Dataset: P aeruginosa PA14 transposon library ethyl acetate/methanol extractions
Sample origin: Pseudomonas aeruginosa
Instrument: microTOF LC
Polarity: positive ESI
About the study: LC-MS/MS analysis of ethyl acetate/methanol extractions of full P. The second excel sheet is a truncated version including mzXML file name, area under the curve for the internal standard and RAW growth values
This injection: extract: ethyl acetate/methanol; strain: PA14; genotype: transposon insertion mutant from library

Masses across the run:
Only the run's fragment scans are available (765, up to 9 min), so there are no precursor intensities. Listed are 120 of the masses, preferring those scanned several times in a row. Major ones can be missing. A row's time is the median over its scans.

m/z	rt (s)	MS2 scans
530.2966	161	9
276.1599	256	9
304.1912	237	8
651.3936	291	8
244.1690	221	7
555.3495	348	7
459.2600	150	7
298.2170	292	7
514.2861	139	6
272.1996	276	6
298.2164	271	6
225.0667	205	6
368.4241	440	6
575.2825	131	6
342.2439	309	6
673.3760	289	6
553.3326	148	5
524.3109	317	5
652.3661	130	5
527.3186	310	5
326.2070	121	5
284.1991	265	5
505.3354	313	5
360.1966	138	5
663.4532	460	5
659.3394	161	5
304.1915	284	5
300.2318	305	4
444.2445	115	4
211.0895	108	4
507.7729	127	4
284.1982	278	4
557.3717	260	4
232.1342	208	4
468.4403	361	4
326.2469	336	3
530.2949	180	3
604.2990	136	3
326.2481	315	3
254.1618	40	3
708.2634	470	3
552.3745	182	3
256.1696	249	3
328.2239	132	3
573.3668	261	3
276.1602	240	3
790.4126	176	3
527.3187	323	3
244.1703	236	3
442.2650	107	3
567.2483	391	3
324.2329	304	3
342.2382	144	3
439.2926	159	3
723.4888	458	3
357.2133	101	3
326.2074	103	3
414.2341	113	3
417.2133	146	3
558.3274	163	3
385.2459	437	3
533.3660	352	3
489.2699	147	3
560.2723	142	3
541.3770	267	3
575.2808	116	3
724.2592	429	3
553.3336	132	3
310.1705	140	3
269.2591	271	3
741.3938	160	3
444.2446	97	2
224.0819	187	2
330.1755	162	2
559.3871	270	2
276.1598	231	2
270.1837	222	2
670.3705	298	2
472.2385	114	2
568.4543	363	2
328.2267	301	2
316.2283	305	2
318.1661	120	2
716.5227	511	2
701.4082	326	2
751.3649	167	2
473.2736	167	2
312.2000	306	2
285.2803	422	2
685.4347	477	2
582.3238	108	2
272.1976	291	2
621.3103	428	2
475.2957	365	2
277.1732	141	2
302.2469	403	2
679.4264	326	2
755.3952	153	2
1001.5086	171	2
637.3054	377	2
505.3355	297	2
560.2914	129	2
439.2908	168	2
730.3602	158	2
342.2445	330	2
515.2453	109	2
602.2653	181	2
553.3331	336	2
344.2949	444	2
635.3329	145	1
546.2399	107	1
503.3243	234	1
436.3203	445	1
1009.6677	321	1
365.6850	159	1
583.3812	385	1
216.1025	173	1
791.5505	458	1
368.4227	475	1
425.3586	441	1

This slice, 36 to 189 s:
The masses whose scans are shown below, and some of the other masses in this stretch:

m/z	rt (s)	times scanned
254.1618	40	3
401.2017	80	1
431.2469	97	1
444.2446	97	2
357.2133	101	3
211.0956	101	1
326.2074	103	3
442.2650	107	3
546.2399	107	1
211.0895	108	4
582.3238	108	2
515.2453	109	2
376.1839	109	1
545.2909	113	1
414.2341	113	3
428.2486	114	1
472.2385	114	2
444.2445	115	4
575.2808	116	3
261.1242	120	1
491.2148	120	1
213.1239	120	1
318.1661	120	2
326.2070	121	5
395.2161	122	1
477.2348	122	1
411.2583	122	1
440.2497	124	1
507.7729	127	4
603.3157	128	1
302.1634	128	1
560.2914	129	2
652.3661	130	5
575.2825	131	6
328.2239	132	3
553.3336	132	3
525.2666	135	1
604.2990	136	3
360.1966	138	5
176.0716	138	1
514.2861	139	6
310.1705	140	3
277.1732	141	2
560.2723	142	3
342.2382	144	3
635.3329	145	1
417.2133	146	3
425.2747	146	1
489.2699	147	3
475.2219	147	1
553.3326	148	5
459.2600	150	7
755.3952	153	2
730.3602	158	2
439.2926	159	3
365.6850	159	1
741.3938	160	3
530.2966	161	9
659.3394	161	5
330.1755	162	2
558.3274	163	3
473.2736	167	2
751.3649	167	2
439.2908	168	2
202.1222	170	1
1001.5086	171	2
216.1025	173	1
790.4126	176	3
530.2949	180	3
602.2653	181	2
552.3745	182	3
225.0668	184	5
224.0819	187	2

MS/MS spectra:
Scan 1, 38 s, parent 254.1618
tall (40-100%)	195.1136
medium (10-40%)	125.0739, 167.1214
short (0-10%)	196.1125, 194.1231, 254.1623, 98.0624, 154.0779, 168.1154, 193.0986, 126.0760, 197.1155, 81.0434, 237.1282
[M+H]+ of C11H19N5O2; a weak lead is Verpacamide A, NC(N)=NCCCC1NC(=O)C2CCCN2C1=O or something close to it. Confidence 0.67. Likely class: Carboxylic acids and derivatives.
Peaks: 254.1623: C11H20N5O2+ (precursor); 195.1136: C10H15N2O2+ (CH5N3 lost)

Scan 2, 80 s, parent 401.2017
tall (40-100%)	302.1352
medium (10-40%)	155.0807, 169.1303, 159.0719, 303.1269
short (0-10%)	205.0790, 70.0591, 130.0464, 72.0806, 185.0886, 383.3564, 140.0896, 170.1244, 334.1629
Likely formula C17H28N4O7 ([M+H]+, ion C17H29N4O7+). A better scan would help confirm this. Confidence 0.82.
Peaks: 334.1629: C13H24N3O7+ (C4H5N lost); 303.1269: C11H19N4O6+ (C6H10O lost); 302.1352: C12H20N3O6+ (C5H9NO lost); 155.0807: C7H11N2O2+; 72.0806: C4H10N+
Candidates for C17H28N4O7 [M+H]+, with the chance of each: CC(C)C(N)C(=O)N1CCCC1C(=O)NCC(=O)NC(CCC(=O)O)C(=O)O (in silico) 0.16; something else 0.84

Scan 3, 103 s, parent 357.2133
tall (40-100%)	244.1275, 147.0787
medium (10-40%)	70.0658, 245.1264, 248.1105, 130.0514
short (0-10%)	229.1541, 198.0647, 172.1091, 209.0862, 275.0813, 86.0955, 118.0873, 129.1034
[M+H]+ of C16H28N4O5; a weak lead is Ile-Pro-Gln, CCC(C)C(N)C(=O)N1CCCC1C(=O)NC(CCC(N)=O)C(=O)O or something close to it. Confidence 0.52.
Peaks: 244.1275: C10H18N3O4+ (C6H11NO lost); 229.1541: C11H21N2O3+ (C5H8N2O2 lost); 209.0862: C5H13N4O5+ (C11H16 lost); 172.1091: C7H14N3O2+ (C9H15NO3 lost); 130.0514: C5H8NO3+; 129.1034: C6H13N2O+; 118.0873: C5H12NO2+; 86.0955: C5H12N+; 70.0658: C4H8N+
Candidates for C16H28N4O5 [M+H]+, with the chance of each: Ile-Pro-Gln, CCC(C)C(N)C(=O)N1CCCC1C(=O)NC(CCC(N)=O)C(=O)O 0.38; Leu-Pro-Gln, CC(C)CC(N)C(=O)N1CCCC1C(=O)NC(CCC(N)=O)C(=O)O 0.20; something else 0.42

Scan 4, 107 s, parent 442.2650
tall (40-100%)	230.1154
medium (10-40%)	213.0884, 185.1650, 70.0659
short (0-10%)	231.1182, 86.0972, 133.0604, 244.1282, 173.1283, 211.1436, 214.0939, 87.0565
Likely formula C20H35N5O6 ([M+H]+, ion C20H36N5O6+). Confidence 0.78.
Peaks: 244.1282: C10H18N3O4+ (C10H18N2O2 lost); 185.1650: C10H21N2O+; 133.0604: C4H9N2O3+; 86.0972: C5H12N+; 70.0659: C4H8N+
Candidates for C20H35N5O6 [M+H]+, with the chance of each: CCC(C)C(N)C(=O)NC(C(=O)N1CCCC1C(=O)NC(CC(N)=O)C(=O)O)C(C)C (in silico) 0.10; CC(C)CC(N)C(=O)NC(C(=O)N1CCCC1C(=O)NC(CC(N)=O)C(=O)O)C(C)C (in silico) 0.05; something else 0.85

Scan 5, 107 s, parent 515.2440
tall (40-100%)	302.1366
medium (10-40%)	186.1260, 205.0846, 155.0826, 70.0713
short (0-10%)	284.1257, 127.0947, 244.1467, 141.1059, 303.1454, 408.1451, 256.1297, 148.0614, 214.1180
Likely formula C21H34N6O9 ([M+H]+, ion C21H35N6O9+). A better scan would help confirm this. Confidence 0.84.
Peaks: 284.1257: C12H18N3O5+; 256.1297: C11H18N3O4+; 244.1467: C14H18N3O+; 214.1180: C9H16N3O3+; 186.1260: C13H16N+; 155.0826: C7H11N2O2+
Candidates for C21H34N6O9 [M+H]+, with the chance of each: CC(C)C(NC(=O)C(N)CC(N)=O)C(=O)N1CCCC1C(=O)NCC(=O)NC(CCC(=O)O)C(=O)O (in silico) 0.17; something else 0.83

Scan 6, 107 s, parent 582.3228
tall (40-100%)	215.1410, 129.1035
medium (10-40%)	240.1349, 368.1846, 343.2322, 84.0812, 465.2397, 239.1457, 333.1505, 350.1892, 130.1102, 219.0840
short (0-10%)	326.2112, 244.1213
Likely formula C26H43N7O8 ([M+H]+, ion C26H44N7O8+). A better scan would help confirm this. Confidence 0.86.
Peaks: 465.2397: C22H33N4O7+ (C4H11N3O lost); 350.1892: C14H28N3O7+; 244.1213: C12H14N5O+; 240.1349: C11H18N3O3+; 129.1035: C6H13N2O+; 84.0812: C5H10N+

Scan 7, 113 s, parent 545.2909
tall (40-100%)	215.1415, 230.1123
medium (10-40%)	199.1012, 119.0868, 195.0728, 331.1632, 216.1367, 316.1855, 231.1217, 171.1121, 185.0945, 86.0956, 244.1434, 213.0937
Likely formula C23H40N6O9 ([M+H]+, ion C23H41N6O9+). A better scan would help confirm this. Confidence 0.81.
Peaks: 331.1632: C13H23N4O6+; 244.1434: C14H18N3O+; 230.1123: C9H16N3O4+; 195.0728: C4H11N4O5+; 171.1121: C8H15N2O2+; 119.0868: C9H11+; 86.0956: C5H12N+
Candidates for C23H40N6O9 [M+H]+, with the chance of each: CC(C)C(NC(=O)C1CCCN1C(=O)C(NC(=O)C(CCC(N)=O)NC(=O)C(N)C(C)O)C(C)O)C(=O)O (in silico) 0.15; something else 0.85

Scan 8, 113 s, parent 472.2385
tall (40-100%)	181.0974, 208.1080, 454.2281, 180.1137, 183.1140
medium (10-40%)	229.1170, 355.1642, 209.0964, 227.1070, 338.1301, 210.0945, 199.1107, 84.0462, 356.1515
Likely formula C20H33N5O8 ([M+H]+, ion C20H34N5O8+). A better scan would help confirm this. Confidence 0.71.
Peaks: 454.2281: C20H32N5O7+ (H2O lost); 338.1301: C10H20N5O8+ (C10H14 lost); 229.1170: C10H17N2O4+; 227.1070: C15H15O2+; 209.0964: C15H13O+; 208.1080: C10H14N3O2+; 199.1107: C14H15O+; 183.1140: C9H15N2O2+; 181.0974: C9H13N2O2+; 180.1137: C9H14N3O+; 84.0462: C4H6NO+

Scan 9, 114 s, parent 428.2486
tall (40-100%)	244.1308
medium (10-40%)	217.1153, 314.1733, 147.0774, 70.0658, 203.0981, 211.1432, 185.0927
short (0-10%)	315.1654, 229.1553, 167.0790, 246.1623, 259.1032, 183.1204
Likely formula C19H33N5O6 ([M+H]+, ion C19H34N5O6+). Confidence 0.83. Likely class: Polypeptides. A better scan would help confirm this.
Peaks: 315.1654: C13H23N4O5+ (C6H11NO lost); 259.1032: C9H15N4O5+ (C10H19NO lost); 246.1623: C14H20N3O+ (C5H14N2O5 lost); 244.1308: C10H18N3O4+ (C9H16N2O2 lost); 229.1553: C11H21N2O3+ (C8H13N3O3 lost); 211.1432: C11H19N2O2+; 185.0927: C8H13N2O3+; 147.0774: C5H11N2O3+; 70.0658: C4H8N+
Candidates for C19H33N5O6 [M+H]+, with the chance of each: CCC(C)C(NC(=O)C(C)N)C(=O)N1CCCC1C(=O)NC(CCC(N)=O)C(=O)O (in silico) 0.11; CC(C)CC(NC(=O)C(C)N)C(=O)N1CCCC1C(=O)NC(CCC(N)=O)C(=O)O (in silico) 0.07; something else 0.82

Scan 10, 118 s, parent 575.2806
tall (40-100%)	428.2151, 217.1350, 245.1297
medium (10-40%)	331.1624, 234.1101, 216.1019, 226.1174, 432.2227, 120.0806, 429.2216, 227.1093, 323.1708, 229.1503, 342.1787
[M+H]+ of C27H38N6O8; a weak lead is NC(=O)CCC(NC(=O)C1CCCN1C(=O)C1CCCN1C(=O)C(N)Cc1ccccc1)C(=O)NC(CO)C(=O)O or something close to it. Confidence 0.67. Likely class: Polypeptides. A better scan would help confirm this.
Peaks: 432.2227: C21H30N5O5+ (C6H9NO3 lost); 226.1174: C10H16N3O3+; 217.1350: C13H17N2O+; 216.1019: C13H14NO2+; 120.0806: C8H10N+

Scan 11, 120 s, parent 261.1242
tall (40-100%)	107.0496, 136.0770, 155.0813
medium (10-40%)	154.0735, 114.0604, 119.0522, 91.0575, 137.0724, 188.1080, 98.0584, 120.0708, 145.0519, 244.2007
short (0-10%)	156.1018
[M+H]+ of C14H16N2O3; probably cyclo(tyrosyl-prolyl), O=C1NC(Cc2ccc(O)cc2)C(=O)N2CCCC12 or a near isomer. Confidence 0.79.
Peaks: 188.1080: C12H14NO+ (C2H3NO2 lost); 156.1018: C8H14NO2+ (C6H3NO lost); 155.0813: C7H11N2O2+ (C7H6O lost); 137.0724: C7H9N2O+ (C7H8O2 lost); 136.0770: C8H10NO+ (C6H7NO2 lost); 107.0496: C7H7O+ (C7H10N2O2 lost); 98.0584: C5H8NO+ (C9H9NO2 lost)

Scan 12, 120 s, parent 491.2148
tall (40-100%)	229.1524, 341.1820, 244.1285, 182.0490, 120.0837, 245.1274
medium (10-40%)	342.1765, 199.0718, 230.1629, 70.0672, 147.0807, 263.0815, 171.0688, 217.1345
Likely formula C20H34N4O8S ([M+H]+, ion C20H35N4O8S+). A better scan would help confirm this. Confidence 0.83.
Peaks: 342.1765: C17H28NO4S+ (C3H7N3O4 lost); 245.1274: C14H17N2O2+; 244.1285: C10H18N3O4+; 229.1524: C11H21N2O3+; 199.0718: C8H11N2O4+; 182.0490: C5H12NO4S+; 171.0688: C6H11N4S+; 147.0807: C10H11O+; 120.0837: C5H14NS+

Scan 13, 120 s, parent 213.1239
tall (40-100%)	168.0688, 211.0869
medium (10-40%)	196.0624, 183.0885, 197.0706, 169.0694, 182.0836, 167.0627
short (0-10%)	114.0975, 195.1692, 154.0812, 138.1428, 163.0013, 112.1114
Ion formula probably C10H17N2O3+. Possibly formed in the source. Much of the strong signal is not assigned to this ion.

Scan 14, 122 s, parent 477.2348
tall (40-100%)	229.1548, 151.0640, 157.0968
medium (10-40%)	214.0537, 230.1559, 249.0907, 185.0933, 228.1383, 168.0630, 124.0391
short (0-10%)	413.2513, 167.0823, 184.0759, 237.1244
Likely formula C20H36N4O7S ([M+H]+, ion C20H37N4O7S+). A better scan would help confirm this. Confidence 0.74.
Peaks: 229.1548: C11H21N2O3+; 228.1383: C15H18NO+; 214.0537: C9H12NO3S+; 185.0933: C8H13N2O3+; 167.0823: C8H11N2O2+; 157.0968: C7H13N2O2+; 124.0391: C6H6NO2+

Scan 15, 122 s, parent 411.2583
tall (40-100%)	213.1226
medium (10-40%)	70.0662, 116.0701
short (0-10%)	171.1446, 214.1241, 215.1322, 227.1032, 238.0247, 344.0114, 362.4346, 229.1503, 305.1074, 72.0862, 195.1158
[M+H]+ of C20H34N4O5; probably CC(C)C(N)C(=O)NC(C(=O)N1CCCC1C(=O)N1CCCC1C(=O)O)C(C)C or a near isomer. Confidence 0.71.
Peaks: 227.1032: C10H15N2O4+ (C10H20N2O lost); 213.1226: C10H17N2O3+ (C10H18N2O2 lost); 195.1158: C15H15+; 116.0701: C5H10NO2+; 70.0662: C4H8N+

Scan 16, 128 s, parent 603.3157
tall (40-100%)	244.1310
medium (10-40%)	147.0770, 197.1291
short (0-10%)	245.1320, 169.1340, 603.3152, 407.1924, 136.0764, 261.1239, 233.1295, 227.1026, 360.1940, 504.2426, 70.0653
[M+H]+ of C29H42N6O8; probably CC(C)C(N)C(=O)N1CCCC1C(=O)NC(Cc1ccc(O)cc1)C(=O)N1CCCC1C(=O)NC(CCC(N)=O)C(=O)O or a near isomer. Confidence 0.78. Likely class: Polypeptides.
Peaks: 603.3152: C29H43N6O8+ (precursor); 261.1239: C14H17N2O3+; 233.1295: C13H17N2O2+; 197.1291: C10H17N2O2+; 169.1340: C9H17N2O+; 147.0770: C5H11N2O3+; 136.0764: C8H10NO+

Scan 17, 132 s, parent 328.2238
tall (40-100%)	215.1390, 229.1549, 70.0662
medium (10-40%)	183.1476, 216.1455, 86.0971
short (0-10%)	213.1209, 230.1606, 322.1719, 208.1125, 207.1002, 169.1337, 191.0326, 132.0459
Likely formula C16H29N3O4 ([M+H]+, ion C16H30N3O4+). Confidence 0.95.
Peaks: 229.1549: C11H21N2O3+ (C5H9NO lost); 215.1390: C10H19N2O3+ (C6H11NO lost); 213.1209: C10H17N2O3+ (C6H13NO lost); 183.1476: C10H19N2O+ (C6H11NO3 lost); 169.1337: C9H17N2O+ (C7H13NO3 lost); 132.0459: C8H6NO+; 86.0971: C5H12N+; 70.0662: C4H8N+
Candidates for C16H29N3O4 [M+H]+, with the chance of each: Diprotin B, CC(C)CC(NC(=O)C1CCCN1C(=O)C(N)C(C)C)C(=O)O 0.09; CCC(C)C(NC(=O)C1CCCN1C(=O)C(N)C(C)C)C(=O)O 0.05; Ile-Pro-Val, CCC(C)C(N)C(=O)N1CCCC1C(=O)NC(C(=O)O)C(C)C 0.04; something else 0.82

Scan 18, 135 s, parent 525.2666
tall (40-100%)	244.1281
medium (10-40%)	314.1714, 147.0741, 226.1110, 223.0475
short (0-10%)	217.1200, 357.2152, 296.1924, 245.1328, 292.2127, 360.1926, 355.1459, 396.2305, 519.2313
Likely formula C23H36N6O8 ([M+H]+, ion C23H37N6O8+). A better scan would help confirm this. Confidence 0.81.
Peaks: 360.1926: C19H26N3O4+ (C4H11N3O4 lost); 355.1459: C16H23N2O7+ (C7H14N4O lost); 296.1924: C10H26N5O5+; 244.1281: C10H18N3O4+; 226.1110: C12H12N5+

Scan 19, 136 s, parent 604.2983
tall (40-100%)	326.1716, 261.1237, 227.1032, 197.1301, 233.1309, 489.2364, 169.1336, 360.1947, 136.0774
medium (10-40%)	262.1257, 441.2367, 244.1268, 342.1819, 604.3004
[M+H]+ of C29H41N5O9; probably beta-casochemotide-1, CC(C)C(NC(=O)C1CCCN1C(=O)C(N)Cc1ccc(O)cc1)C(=O)NC(CCC(=O)O)C(=O)N1CCCC1C(=O)O or a near isomer. Confidence 0.73. Likely class: Polypeptides.
Peaks: 604.3004: C29H42N5O9+ (precursor); 489.2364: C24H33N4O7+ (C5H9NO2 lost); 342.1819: C19H24N3O3+; 261.1237: C14H17N2O3+; 227.1032: C10H15N2O4+; 169.1336: C9H17N2O+; 136.0774: C8H10NO+

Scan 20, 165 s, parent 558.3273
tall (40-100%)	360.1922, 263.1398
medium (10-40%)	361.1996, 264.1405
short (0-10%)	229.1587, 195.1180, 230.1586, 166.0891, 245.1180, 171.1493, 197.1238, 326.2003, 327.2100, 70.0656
[M+H]+ of C29H43N5O6; probably CC(C)C(N)C(=O)NC(C(=O)N1CCCC1C(=O)N1CCCC1C(=O)NC(Cc1ccccc1)C(=O)O)C(C)C or a near isomer. Confidence 0.76. Likely class: Polypeptides.
Peaks: 361.1996: C21H29O5+ (C8H15N5O lost); 360.1922: C19H26N3O4+ (C10H18N2O2 lost); 263.1398: C14H19N2O3+; 245.1180: C15H17O3+; 230.1586: C9H20N5O2+; 229.1587: C16H21O+; 197.1238: C5H17N4O4+; 195.1180: C15H15+; 171.1493: C9H19N2O+; 70.0656: C4H8N+

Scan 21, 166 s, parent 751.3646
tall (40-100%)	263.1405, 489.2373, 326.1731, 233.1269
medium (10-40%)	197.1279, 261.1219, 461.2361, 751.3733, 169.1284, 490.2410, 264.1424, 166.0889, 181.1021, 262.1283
[M+H]+ of C38H50N6O10; a weak lead is CC(C)C(NC(=O)C1CCCN1C(=O)C(N)Cc1ccc(O)cc1)C(=O)NC(CCC(=O)O)C(=O)N1CCCC1C(=O)NC(Cc1ccccc1)C(=O)O or something close to it. Confidence 0.50.
Peaks: 751.3733: C38H51N6O10+ (precursor); 197.1279: C10H17N2O2+; 181.1021: C14H13+

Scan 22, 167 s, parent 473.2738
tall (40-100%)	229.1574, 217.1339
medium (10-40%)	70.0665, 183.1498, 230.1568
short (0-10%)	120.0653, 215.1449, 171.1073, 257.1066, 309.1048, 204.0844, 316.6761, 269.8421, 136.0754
Likely formula C25H36N4O5 ([M+H]+, ion C25H37N4O5+). Confidence 0.83. Likely class: Polypeptides. A better scan would help confirm this.
Peaks: 257.1066: C18H13N2+; 229.1574: C16H21O+; 217.1339: C13H17N2O+; 215.1449: C15H19O+; 183.1498: C10H19N2O+; 136.0754: C8H10NO+; 120.0653: C4H10NO3+; 70.0665: C4H8N+
Candidates for C25H36N4O5 [M+H]+, with the chance of each: CCC(C)C(NC(=O)C1CCCN1C(=O)C(Cc1ccccc1)NC(=O)C1CCCN1)C(=O)O (in silico) 0.15; CC(C)CC(NC(=O)C1CCCN1C(=O)C(Cc1ccccc1)NC(=O)C1CCCN1)C(=O)O (in silico) 0.03; something else 0.82

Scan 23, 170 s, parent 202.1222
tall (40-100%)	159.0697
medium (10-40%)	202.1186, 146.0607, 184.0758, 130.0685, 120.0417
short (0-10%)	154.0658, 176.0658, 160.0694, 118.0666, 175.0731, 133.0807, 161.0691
Likely formula C13H15NO ([M+H]+, ion C13H16NO+). Confidence 0.86. Likely class: Quinolines and derivatives.
Peaks: 154.0658: C11H8N+; 146.0607: C9H8NO+ (C4H8 lost); 118.0666: C8H8N+ (C5H8O lost)
Candidates for C13H15NO [M+H]+, with the chance of each: 2-butyl-1H-quinolin-4-one, CCCCc1cc(=O)c2ccccc2[nH]1 0.41; 2-(2-methylpropyl)-1H-quinolin-4-one, CC(C)Cc1cc(=O)c2ccccc2[nH]1 0.17; something else 0.42

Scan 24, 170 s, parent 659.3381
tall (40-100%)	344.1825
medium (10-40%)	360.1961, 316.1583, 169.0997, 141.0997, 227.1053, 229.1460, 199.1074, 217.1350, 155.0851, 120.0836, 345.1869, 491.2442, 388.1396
Likely formula C32H46N6O9 ([M+H]+, ion C32H47N6O9+). Confidence 0.87. Likely class: Carboxylic acids and derivatives. A better scan would help confirm this.
Peaks: 217.1350: C13H17N2O+; 199.1074: C9H15N2O3+; 169.0997: C13H13+; 155.0851: C12H11+
Candidates for C32H46N6O9 [M+H]+, with the chance of each: CC(N)C(=O)N1CCCC1C(=O)NC(Cc1ccccc1)C(=O)N1CCCC1C(=O)NC(CCC(=O)O)C(=O)NC(C(=O)O)C(C)C (in silico) 0.18; something else 0.82

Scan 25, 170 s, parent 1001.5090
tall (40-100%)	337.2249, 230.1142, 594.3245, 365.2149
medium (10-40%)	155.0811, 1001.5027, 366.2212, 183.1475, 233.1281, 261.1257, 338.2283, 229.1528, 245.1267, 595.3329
Likely formula C50H68N10O12 ([M+H]+, ion C50H69N10O12+). Confidence 0.97.
Peaks: 1001.5027: C50H69N10O12+ (precursor); 155.0811: C7H11N2O2+
Candidates for C50H68N10O12 [M+H]+, with the chance of each: CCC(C)C(NC(=O)C1CCCN1C(=O)CNC(=O)C1CCCN1C(=O)C(Cc1ccccc1)NC(=O)C1CCCN1C(=O)C(N)Cc1ccc(O)cc1)C(=O)N1CCCC1C(=O)NC(CC(N)=O)C(=O)O 0.48; something else 0.52

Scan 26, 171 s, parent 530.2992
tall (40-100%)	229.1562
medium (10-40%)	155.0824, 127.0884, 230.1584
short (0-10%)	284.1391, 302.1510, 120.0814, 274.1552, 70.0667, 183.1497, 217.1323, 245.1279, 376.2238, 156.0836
Likely formula C27H39N5O6 ([M+H]+, ion C27H40N5O6+). Confidence 0.99. Likely class: Polypeptides.
Peaks: 284.1391: C16H18N3O2+; 155.0824: C7H11N2O2+; 127.0884: C6H11N2O+
Candidates for C27H39N5O6 [M+H]+, with the chance of each: CCC(C)C(NC(=O)C1CCCN1C(=O)C(Cc1ccccc1)NC(=O)C1CCCN1C(=O)CN)C(=O)O 0.49; CC(C)CC(NC(=O)C1CCCN1C(=O)C(Cc1ccccc1)NC(=O)C1CCCN1C(=O)CN)C(=O)O 0.21; something else 0.30

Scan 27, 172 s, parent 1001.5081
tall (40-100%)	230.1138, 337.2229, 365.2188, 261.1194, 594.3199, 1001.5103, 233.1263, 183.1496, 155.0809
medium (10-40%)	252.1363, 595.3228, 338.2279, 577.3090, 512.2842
Likely formula C50H68N10O12 ([M+H]+, ion C50H69N10O12+). Confidence 0.79. Likely class: Carboxylic acids and derivatives. A better scan would help confirm this.
Peaks: 1001.5103: C50H69N10O12+ (precursor); 183.1496: C10H19N2O+; 155.0809: C7H11N2O2+
Candidates for C50H68N10O12 [M+H]+, with the chance of each: CCC(C)C(NC(=O)C1CCCN1C(=O)CNC(=O)C1CCCN1C(=O)C(Cc1ccccc1)NC(=O)C1CCCN1C(=O)C(N)Cc1ccc(O)cc1)C(=O)N1CCCC1C(=O)NC(CC(N)=O)C(=O)O 0.31; something else 0.69

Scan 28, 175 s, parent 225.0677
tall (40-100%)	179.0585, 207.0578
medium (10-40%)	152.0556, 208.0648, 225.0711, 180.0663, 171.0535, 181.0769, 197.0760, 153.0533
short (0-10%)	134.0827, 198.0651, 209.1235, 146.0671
[M+H]+ of C13H8N2O2; a weak lead is phenazine-1-carboxylic acid, O=C(O)c1cccc2nc3ccccc3nc12 or something close to it. Confidence 0.60.
Peaks: 181.0769: C12H9N2+ (CO2 lost); 179.0585: C12H7N2+ (CH2O2 lost); 171.0535: C10H7N2O+ (C3H2O lost)
Candidates for C13H8N2O2 [M+H]+, with the chance of each: phenazine-1-carboxylic acid, O=C(O)c1cccc2nc3ccccc3nc12 0.47; something else 0.53

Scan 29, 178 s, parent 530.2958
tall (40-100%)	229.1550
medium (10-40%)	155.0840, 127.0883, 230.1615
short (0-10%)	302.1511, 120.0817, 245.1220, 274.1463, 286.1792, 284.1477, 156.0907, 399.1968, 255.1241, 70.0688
[M+H]+ of C27H39N5O6; a weak lead is CCC(C)C(NC(=O)C1CCCN1C(=O)CNC(=O)C1CCCN1C(=O)C(N)Cc1ccccc1)C(=O)O or something close to it. Confidence 0.51. Likely class: Polypeptides. A better scan would help confirm this.
Peaks: 302.1511: C16H20N3O3+; 245.1220: C9H17N4O4+; 230.1615: C9H20N5O2+; 229.1550: C11H21N2O3+; 155.0840: C12H11+; 127.0883: C6H11N2O+; 120.0817: C8H10N+
Candidates for C27H39N5O6 [M+H]+, with the chance of each: CCC(C)C(NC(=O)C1CCCN1C(=O)CNC(=O)C1CCCN1C(=O)C(N)Cc1ccccc1)C(=O)O 0.29; CC(C)CC(NC(=O)C1CCCN1C(=O)CNC(=O)C1CCCN1C(=O)C(N)Cc1ccccc1)C(=O)O (in silico) 0.07; CCC(C)C(NC(=O)C1CCCN1C(=O)C(Cc1ccccc1)NC(=O)C1CCCN1C(=O)CN)C(=O)O 0.03; something else 0.61

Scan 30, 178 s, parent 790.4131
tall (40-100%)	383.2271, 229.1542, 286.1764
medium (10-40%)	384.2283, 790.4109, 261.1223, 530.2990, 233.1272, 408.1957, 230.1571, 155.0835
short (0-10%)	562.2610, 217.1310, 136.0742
[M+H]+ of C41H55N7O9; probably CCC(C)C(NC(=O)C1CCCN1C(=O)CNC(=O)C1CCCN1C(=O)C(Cc1ccccc1)NC(=O)C1CCCN1C(=O)C(N)Cc1ccc(O)cc1)C(=O)O or a near isomer. Confidence 0.71.
Peaks: 790.4109: C41H56N7O9+ (precursor); 233.1272: C13H17N2O2+; 229.1542: C11H21N2O3+

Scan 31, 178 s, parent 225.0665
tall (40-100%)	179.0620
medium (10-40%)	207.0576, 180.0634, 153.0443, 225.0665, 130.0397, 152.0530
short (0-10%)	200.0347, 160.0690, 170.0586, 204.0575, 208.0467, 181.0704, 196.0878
C13H8N2O2, seen as [M+H]+; assigned to phenazine-1-carboxylic acid, O=C(O)c1cccc2nc3ccccc3nc12. Confidence 0.93.
Peaks: 225.0665: C13H9N2O2+ (precursor); 207.0576: C13H7N2O+ (H2O lost); 179.0620: C12H7N2+ (CH2O2 lost); 170.0586: C11H8NO+ (C2HNO lost)
Candidates for C13H8N2O2 [M+H]+, with the chance of each: phenazine-1-carboxylic acid, O=C(O)c1cccc2nc3ccccc3nc12 0.93; something else 0.07

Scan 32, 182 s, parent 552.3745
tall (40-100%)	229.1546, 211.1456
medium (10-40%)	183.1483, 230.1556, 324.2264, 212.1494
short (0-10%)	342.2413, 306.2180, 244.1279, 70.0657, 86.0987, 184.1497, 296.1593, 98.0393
Likely formula C28H49N5O6 ([M+H]+, ion C28H50N5O6+). Confidence 0.94.
Peaks: 306.2180: C17H28N3O2+; 229.1546: C11H21N2O3+; 183.1483: C10H19N2O+; 70.0657: C4H8N+
Candidates for C28H49N5O6 [M+H]+, with the chance of each: CC(C)CC(N)C(=O)N1CCCC1C(=O)NC(CC(C)C)C(=O)N1CCCC1C(=O)NC(CC(C)C)C(=O)O 0.33; CCC(C)C(N)C(=O)N1CCCC1C(=O)NC(C(=O)N1CCCC1C(=O)NC(C(=O)O)C(C)CC)C(C)CC (in silico) 0.10; something else 0.57

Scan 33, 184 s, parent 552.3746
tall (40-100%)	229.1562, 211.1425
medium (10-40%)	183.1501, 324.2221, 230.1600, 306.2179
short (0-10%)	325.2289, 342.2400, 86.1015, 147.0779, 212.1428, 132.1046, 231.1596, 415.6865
Likely formula C28H49N5O6 ([M+H]+, ion C28H50N5O6+). Confidence 0.94.
Peaks: 324.2221: C12H30N5O5+; 306.2179: C17H28N3O2+; 212.1428: C15H18N+; 183.1501: C10H19N2O+; 147.0779: C5H11N2O3+
Candidates for C28H49N5O6 [M+H]+, with the chance of each: CC(C)CC(N)C(=O)N1CCCC1C(=O)NC(CC(C)C)C(=O)N1CCCC1C(=O)NC(CC(C)C)C(=O)O 0.17; CCC(C)C(N)C(=O)N1CCCC1C(=O)NC(C(=O)N1CCCC1C(=O)NC(C(=O)O)C(C)CC)C(C)CC (in silico) 0.16; something else 0.67

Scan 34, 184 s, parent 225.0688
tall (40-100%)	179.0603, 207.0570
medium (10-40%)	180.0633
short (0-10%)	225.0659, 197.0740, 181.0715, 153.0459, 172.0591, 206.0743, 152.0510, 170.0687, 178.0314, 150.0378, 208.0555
C13H8N2O2, seen as [M+H]+; assigned to phenazine-1-carboxylic acid, O=C(O)c1cccc2nc3ccccc3nc12. Confidence 0.94. Likely class: Diazanaphthalenes.
Peaks: 225.0659: C13H9N2O2+ (precursor); 207.0570: C13H7N2O+ (H2O lost); 179.0603: C12H7N2+ (CH2O2 lost); 152.0510: C11H6N+ (C2H3NO2 lost)
Candidates for C13H8N2O2 [M+H]+, with the chance of each: phenazine-1-carboxylic acid, O=C(O)c1cccc2nc3ccccc3nc12 0.94; something else 0.06

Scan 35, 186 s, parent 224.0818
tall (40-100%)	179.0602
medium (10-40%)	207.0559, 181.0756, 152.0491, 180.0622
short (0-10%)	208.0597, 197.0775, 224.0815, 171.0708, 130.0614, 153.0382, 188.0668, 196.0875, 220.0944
C13H9N3O, seen as [M+H]+; assigned to phenazine-1-carboxamide, NC(=O)c1cccc2nc3ccccc3nc12. Confidence 0.92. Likely class: Diazanaphthalenes.
Peaks: 224.0815: C13H10N3O+ (precursor); 207.0559: C13H7N2O+ (NH3 lost); 181.0756: C12H9N2+ (HNCO lost); 179.0602: C12H7N2+ (CH3NO lost); 152.0491: C11H6N+ (C2H4N2O lost)
Candidates for C13H9N3O [M+H]+, with the chance of each: phenazine-1-carboxamide, NC(=O)c1cccc2nc3ccccc3nc12 0.92; something else 0.08

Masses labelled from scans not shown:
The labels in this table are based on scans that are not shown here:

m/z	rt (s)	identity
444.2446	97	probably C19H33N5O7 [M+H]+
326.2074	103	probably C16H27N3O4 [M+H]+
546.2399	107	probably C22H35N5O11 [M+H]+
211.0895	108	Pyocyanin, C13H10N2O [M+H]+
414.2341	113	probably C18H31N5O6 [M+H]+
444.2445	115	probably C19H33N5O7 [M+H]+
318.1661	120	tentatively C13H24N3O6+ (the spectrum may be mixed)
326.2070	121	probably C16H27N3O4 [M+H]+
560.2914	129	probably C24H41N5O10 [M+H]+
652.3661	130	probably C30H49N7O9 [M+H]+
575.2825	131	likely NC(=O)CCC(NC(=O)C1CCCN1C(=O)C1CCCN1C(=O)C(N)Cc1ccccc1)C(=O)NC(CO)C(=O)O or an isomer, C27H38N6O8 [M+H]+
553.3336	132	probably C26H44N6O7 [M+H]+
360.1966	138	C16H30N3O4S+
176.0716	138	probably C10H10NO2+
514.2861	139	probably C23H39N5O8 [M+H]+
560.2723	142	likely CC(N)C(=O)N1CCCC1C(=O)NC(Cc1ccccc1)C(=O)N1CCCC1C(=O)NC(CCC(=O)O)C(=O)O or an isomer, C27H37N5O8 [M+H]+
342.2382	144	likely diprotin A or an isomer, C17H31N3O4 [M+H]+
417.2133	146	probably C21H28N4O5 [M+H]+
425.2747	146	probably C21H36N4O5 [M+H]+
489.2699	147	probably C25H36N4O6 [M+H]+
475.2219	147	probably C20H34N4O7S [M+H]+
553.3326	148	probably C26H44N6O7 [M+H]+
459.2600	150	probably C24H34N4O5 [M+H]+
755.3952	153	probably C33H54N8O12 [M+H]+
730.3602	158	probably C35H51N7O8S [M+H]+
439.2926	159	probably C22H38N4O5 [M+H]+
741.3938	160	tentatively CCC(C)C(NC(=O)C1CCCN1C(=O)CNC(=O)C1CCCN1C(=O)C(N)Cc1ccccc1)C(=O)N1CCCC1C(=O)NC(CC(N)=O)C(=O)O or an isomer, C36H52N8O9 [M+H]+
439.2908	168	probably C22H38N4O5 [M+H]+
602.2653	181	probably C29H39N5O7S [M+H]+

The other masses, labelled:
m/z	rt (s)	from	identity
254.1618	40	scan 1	tentatively Verpacamide A or an isomer, C11H19N5O2 [M+H]+
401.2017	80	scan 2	probably C17H28N4O7 [M+H]+
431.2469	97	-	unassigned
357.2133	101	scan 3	tentatively Ile-Pro-Gln or an isomer, C16H28N4O5 [M+H]+
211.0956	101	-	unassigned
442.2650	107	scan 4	probably C20H35N5O6 [M+H]+
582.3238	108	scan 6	probably C26H43N7O8 [M+H]+
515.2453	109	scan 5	probably C21H34N6O9 [M+H]+
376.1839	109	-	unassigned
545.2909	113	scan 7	probably C23H40N6O9 [M+H]+
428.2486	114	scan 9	probably C19H33N5O6 [M+H]+
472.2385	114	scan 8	probably C20H33N5O8 [M+H]+
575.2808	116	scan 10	tentatively NC(=O)CCC(NC(=O)C1CCCN1C(=O)C1CCCN1C(=O)C(N)Cc1ccccc1)C(=O)NC(CO)C(=O)O or an isomer, C27H38N6O8 [M+H]+
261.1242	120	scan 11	likely cyclo(tyrosyl-prolyl) or an isomer, C14H16N2O3 [M+H]+
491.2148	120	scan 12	probably C20H34N4O8S [M+H]+
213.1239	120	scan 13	tentatively C10H17N2O3+ (the spectrum may be mixed)
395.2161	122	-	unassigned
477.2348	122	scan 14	probably C20H36N4O7S [M+H]+
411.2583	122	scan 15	likely CC(C)C(N)C(=O)NC(C(=O)N1CCCC1C(=O)N1CCCC1C(=O)O)C(C)C or an isomer, C20H34N4O5 [M+H]+
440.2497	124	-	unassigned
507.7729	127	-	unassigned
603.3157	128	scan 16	likely CC(C)C(N)C(=O)N1CCCC1C(=O)NC(Cc1ccc(O)cc1)C(=O)N1CCCC1C(=O)NC(CCC(N)=O)C(=O)O or an isomer, C29H42N6O8 [M+H]+
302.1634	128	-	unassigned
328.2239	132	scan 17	probably C16H29N3O4 [M+H]+
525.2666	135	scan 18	probably C23H36N6O8 [M+H]+
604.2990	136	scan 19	likely beta-casochemotide-1 or an isomer, C29H41N5O9 [M+H]+
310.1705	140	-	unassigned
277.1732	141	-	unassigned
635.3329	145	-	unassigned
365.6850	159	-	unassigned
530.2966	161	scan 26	probably C27H39N5O6 [M+H]+
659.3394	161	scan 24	probably C32H46N6O9 [M+H]+
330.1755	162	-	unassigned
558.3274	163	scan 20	likely CC(C)C(N)C(=O)NC(C(=O)N1CCCC1C(=O)N1CCCC1C(=O)NC(Cc1ccccc1)C(=O)O)C(C)C or an isomer, C29H43N5O6 [M+H]+
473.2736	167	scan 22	probably C25H36N4O5 [M+H]+
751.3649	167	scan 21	tentatively CC(C)C(NC(=O)C1CCCN1C(=O)C(N)Cc1ccc(O)cc1)C(=O)NC(CCC(=O)O)C(=O)N1CCCC1C(=O)NC(Cc1ccccc1)C(=O)O or an isomer, C38H50N6O10 [M+H]+
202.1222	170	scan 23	probably C13H15NO [M+H]+
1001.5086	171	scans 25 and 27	probably C50H68N10O12 [M+H]+
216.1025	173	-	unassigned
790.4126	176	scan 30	likely CCC(C)C(NC(=O)C1CCCN1C(=O)CNC(=O)C1CCCN1C(=O)C(Cc1ccccc1)NC(=O)C1CCCN1C(=O)C(N)Cc1ccc(O)cc1)C(=O)O or an isomer, C41H55N7O9 [M+H]+
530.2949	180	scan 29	tentatively CCC(C)C(NC(=O)C1CCCN1C(=O)CNC(=O)C1CCCN1C(=O)C(N)Cc1ccccc1)C(=O)O or an isomer, C27H39N5O6 [M+H]+
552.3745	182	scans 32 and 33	probably C28H49N5O6 [M+H]+
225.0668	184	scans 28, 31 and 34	phenazine-1-carboxylic acid, C13H8N2O2 [M+H]+
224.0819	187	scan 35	phenazine-1-carboxamide, C13H9N3O [M+H]+